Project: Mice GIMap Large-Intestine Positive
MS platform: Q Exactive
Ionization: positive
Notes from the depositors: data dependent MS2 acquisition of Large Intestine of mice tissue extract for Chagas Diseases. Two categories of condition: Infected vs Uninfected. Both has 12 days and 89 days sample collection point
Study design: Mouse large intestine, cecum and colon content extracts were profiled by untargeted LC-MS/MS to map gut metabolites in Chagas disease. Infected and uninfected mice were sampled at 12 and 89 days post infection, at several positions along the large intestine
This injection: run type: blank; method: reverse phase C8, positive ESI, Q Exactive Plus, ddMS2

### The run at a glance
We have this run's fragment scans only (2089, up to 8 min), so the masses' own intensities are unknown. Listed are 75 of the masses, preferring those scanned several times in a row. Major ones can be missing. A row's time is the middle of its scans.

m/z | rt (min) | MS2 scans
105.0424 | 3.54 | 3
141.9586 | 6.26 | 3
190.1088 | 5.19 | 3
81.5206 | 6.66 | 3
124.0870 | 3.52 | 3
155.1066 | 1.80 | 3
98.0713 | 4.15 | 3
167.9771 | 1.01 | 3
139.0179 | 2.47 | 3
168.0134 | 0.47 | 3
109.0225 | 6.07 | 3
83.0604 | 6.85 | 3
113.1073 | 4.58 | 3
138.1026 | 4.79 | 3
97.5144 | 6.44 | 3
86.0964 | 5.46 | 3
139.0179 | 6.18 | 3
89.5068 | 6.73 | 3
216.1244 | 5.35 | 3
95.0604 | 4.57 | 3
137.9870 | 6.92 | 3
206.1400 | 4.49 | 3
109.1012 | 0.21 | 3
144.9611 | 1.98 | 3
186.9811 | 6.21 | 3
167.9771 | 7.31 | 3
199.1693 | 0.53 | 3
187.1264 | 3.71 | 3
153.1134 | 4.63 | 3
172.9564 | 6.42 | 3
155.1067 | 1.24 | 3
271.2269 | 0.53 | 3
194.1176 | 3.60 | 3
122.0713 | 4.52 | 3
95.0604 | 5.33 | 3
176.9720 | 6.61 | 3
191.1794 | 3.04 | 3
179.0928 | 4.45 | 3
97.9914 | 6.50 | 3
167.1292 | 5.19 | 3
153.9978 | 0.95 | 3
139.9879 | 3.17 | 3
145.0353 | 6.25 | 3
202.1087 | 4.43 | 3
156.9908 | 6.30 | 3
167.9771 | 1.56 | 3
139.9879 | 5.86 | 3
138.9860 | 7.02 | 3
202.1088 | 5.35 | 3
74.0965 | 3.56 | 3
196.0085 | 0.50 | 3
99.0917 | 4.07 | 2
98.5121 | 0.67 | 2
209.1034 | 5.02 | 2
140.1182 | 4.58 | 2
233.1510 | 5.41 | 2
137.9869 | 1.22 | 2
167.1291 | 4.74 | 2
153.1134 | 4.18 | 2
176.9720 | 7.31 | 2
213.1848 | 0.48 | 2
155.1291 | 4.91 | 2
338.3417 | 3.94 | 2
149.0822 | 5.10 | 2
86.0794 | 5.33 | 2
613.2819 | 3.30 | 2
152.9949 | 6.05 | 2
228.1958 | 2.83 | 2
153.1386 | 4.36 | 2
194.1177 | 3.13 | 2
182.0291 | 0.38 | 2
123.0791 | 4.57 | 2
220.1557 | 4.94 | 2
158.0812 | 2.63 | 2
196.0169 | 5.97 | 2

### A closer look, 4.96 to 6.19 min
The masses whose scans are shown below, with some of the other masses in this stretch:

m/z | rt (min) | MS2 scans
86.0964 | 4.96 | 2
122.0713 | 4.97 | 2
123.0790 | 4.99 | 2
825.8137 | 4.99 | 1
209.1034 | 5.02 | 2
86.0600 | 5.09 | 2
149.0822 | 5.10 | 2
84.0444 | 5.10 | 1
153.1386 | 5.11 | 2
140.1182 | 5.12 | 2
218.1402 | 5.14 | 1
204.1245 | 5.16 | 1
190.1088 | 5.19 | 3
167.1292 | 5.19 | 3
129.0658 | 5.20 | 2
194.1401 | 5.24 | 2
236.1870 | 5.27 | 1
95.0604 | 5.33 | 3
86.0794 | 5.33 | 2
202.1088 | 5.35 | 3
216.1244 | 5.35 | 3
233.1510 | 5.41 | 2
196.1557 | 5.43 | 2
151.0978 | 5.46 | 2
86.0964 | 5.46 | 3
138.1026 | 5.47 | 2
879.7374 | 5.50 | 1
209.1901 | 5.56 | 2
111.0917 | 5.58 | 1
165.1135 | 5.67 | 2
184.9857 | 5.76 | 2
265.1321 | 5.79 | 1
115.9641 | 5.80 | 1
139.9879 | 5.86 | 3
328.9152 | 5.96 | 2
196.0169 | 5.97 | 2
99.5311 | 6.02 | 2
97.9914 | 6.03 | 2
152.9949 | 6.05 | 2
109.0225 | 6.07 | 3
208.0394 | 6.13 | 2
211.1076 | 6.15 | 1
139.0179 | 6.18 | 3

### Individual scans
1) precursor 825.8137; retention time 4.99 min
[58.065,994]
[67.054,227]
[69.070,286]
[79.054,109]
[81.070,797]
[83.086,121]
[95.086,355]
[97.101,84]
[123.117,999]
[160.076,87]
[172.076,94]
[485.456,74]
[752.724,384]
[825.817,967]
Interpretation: Fragments with one fitting formula: 123.117 C9H15+, 97.101 C7H13+, 95.086 C7H11+, 83.086 C6H11+, 81.070 C6H9+, 79.054 C6H7+, 69.070 C5H9+, 67.054 C5H7+, 58.065 C3H8N+.

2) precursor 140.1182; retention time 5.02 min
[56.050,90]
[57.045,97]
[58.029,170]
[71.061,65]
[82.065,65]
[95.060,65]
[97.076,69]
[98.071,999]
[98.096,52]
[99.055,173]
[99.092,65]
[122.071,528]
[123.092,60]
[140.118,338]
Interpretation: Composition C7H14N3+; not identified further. Estimated probability 1.00.
Annotated peaks: 56.050 C3H6N+ | 57.045 C2H5N2+ | 71.061 C3H7N2+ | 82.065 C5H8N+ | 95.060 C5H7N2+ | 97.076 C5H9N2+ | 98.071 C4H8N3+ | 98.096 C6H12N+ | 99.092 C5H11N2+ | 123.092 C7H11N2+ | 140.118 C7H14N3+ (precursor)

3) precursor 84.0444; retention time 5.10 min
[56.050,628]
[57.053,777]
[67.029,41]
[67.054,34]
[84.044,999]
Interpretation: Composition C4H6NO+; not identified further. May be an in-source fragment.

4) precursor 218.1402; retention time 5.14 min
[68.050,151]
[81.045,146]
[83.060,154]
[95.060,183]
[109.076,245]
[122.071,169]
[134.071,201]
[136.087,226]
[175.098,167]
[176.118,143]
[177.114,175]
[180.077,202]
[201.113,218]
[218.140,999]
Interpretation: Composition C11H16N5+; not identified further. Estimated probability 0.95.
Annotated peaks: 68.050 C4H6N+ | 81.045 C4H5N2+ | 83.060 C4H7N2+ | 95.060 C5H7N2+ | 109.076 C6H9N2+ | 122.071 C6H8N3+ | 134.071 C7H8N3+ | 136.087 C7H10N3+ | 175.098 C9H11N4+ | 176.118 C10H14N3+ | 201.113 C11H13N4+ | 218.140 C11H16N5+ (precursor)

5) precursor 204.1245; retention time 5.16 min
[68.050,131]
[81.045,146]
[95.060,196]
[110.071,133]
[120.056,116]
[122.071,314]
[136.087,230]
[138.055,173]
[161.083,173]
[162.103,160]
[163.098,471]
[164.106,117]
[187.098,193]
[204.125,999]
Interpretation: Composition C10H14N5+; not identified further. Estimated probability 0.95.
Annotated peaks: 68.050 C4H6N+ | 81.045 C4H5N2+ | 95.060 C5H7N2+ | 110.071 C5H8N3+ | 120.056 C6H6N3+ | 122.071 C6H8N3+ | 136.087 C7H10N3+ | 161.083 C8H9N4+ | 162.103 C9H12N3+ | 163.098 C8H11N4+ | 164.106 C8H12N4+• | 187.098 C10H11N4+ | 204.125 C10H14N5+ (precursor)

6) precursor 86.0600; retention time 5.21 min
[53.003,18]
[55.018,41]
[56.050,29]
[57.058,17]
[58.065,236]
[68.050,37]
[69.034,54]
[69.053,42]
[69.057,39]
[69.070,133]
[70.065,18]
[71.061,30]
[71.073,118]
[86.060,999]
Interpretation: Ion C4H8NO+, likely [M+H]+ of C4H7NO; structure open. Estimated probability 0.96.
Annotated peaks: 55.018 C3H3O+ | 56.050 C3H6N+ | 58.065 C3H8N+ | 68.050 C4H6N+ | 69.034 C4H5O+ | 86.060 C4H8NO+ (precursor)

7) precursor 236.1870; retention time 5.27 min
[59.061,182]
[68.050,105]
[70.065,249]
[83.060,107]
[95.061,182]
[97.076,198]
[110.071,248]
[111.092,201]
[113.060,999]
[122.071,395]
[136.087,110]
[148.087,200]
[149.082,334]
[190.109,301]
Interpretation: Tentative composition C12H22N5+. This ion alone may not settle the call. Estimated probability 0.73.
Annotated peaks: 59.061 C2H7N2+ | 68.050 C4H6N+ | 70.065 C4H8N+ | 83.060 C4H7N2+ | 95.061 C5H7N2+ | 97.076 C5H9N2+ | 110.071 C5H8N3+ | 111.092 C6H11N2+ | 122.071 C6H8N3+ | 136.087 C7H10N3+ | 148.087 C8H10N3+ | 149.082 C7H9N4+

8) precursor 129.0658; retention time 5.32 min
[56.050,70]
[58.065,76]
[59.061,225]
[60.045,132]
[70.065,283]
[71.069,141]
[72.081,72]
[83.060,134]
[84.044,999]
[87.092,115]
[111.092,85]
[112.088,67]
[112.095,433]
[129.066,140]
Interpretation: Composition C5H9N2O2+; not identified further. Estimated probability 0.99.
Annotated peaks: 56.050 C3H6N+ | 58.065 C3H8N+ | 59.061 C2H7N2+ | 60.045 C2H6NO+ | 70.065 C4H8N+ | 83.060 C4H7N2+ | 84.044 C4H6NO+ | 129.066 C5H9N2O2+ (precursor)

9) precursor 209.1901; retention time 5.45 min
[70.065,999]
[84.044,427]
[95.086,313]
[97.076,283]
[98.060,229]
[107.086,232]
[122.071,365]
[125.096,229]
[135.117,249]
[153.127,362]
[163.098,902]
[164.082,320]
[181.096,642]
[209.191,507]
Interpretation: Mass differences fit C4H8 to 153.127. Fragments with one fitting formula: 153.127 C10H17O+, 135.117 C10H15+, 125.096 C8H13O+, 107.086 C8H11+, 95.086 C7H11+.

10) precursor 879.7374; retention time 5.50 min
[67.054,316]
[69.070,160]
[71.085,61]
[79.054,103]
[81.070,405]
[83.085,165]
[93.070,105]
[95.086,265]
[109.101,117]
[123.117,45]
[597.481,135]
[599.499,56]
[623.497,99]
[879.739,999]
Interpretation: Ion C55H100NaO6+, likely [M+Na]+ of C55H100O6; structure open. Estimated probability 0.91. Likely class: Glycerolipids.
Annotated peaks: 67.054 C5H7+ | 69.070 C5H9+ | 71.085 C5H11+ | 79.054 C6H7+ | 81.070 C6H9+ | 83.085 C6H11+ | 93.070 C7H9+ | 95.086 C7H11+ | 109.101 C8H13+ | 123.117 C9H15+ | 879.739 C55H100NaO6+ (precursor)

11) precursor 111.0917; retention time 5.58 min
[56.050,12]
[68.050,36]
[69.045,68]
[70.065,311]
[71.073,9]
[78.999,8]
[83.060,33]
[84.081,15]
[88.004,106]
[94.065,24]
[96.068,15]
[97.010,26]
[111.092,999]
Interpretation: Composition C6H11N2+; not identified further. Estimated probability 1.00.
Annotated peaks: 68.050 C4H6N+ | 69.045 C3H5N2+ | 70.065 C4H8N+ | 83.060 C4H7N2+ | 84.081 C5H10N+ | 94.065 C6H8N+ | 111.092 C6H11N2+ (precursor)

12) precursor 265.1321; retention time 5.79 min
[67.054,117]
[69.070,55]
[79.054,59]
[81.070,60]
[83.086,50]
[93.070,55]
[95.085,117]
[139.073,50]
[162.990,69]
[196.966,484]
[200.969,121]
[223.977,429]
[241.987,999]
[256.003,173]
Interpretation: Fragments with one fitting formula: 95.085 C7H11+, 93.070 C7H9+, 81.070 C6H9+, 79.054 C6H7+, 69.070 C5H9+, 67.054 C5H7+.

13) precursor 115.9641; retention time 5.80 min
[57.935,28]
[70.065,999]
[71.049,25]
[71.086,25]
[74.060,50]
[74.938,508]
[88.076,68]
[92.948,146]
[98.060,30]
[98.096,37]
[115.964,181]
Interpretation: Not annotated.

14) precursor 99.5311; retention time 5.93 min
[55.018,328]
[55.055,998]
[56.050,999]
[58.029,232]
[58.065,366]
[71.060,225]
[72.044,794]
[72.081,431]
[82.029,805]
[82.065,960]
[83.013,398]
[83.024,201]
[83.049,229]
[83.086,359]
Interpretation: No annotation.

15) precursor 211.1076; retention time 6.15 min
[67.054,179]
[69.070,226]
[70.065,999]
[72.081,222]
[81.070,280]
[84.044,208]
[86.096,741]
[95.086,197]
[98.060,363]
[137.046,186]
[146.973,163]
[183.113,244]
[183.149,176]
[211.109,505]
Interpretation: Tentative composition C10H15N2O3+. Estimated probability 0.69.
Annotated peaks: 67.054 C5H7+ | 69.070 C5H9+ | 70.065 C4H8N+ | 72.081 C4H10N+ | 81.070 C6H9+ | 84.044 C4H6NO+ | 86.096 C5H12N+ | 95.086 C7H11+ | 98.060 C5H8NO+ | 183.113 C9H15N2O2+ | 211.109 C10H15N2O3+ (precursor)

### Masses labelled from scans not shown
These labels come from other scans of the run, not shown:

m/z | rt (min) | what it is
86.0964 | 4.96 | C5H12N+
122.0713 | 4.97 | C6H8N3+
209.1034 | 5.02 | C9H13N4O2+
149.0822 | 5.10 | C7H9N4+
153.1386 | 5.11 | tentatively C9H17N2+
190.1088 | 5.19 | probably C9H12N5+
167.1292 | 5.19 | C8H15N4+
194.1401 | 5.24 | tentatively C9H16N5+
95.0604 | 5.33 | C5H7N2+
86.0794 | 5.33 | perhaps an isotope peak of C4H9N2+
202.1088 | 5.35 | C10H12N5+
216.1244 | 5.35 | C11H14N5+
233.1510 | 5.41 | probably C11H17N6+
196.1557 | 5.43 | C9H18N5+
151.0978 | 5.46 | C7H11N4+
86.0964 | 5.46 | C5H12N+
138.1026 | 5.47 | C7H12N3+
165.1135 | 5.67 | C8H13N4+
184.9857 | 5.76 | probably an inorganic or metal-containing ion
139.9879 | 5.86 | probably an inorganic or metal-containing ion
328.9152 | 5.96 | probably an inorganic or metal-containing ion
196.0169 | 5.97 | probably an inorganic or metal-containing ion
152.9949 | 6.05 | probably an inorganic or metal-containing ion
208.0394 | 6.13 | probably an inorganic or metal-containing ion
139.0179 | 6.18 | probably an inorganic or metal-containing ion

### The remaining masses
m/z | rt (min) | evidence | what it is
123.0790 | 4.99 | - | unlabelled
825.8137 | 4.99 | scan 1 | unlabelled
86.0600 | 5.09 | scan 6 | probably C4H7NO [M+H]+
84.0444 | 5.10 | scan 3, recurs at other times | probably C4H6NO+ (perhaps background, or a peak's tail)
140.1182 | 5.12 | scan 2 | C7H14N3+
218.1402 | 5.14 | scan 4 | C11H16N5+
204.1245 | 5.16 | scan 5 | C10H14N5+
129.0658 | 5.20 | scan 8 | C5H9N2O2+
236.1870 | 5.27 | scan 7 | tentatively C12H22N5+
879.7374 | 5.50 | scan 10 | probably C55H100O6 [M+Na]+
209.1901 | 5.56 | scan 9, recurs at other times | unlabelled (perhaps background, or a peak's tail)
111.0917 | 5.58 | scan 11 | C6H11N2+
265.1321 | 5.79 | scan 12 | unlabelled
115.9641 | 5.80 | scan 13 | unlabelled
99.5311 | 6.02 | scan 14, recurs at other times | unlabelled (perhaps background, or a peak's tail)
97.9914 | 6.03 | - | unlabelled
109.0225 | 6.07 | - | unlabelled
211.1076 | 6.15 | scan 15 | tentatively C10H15N2O3+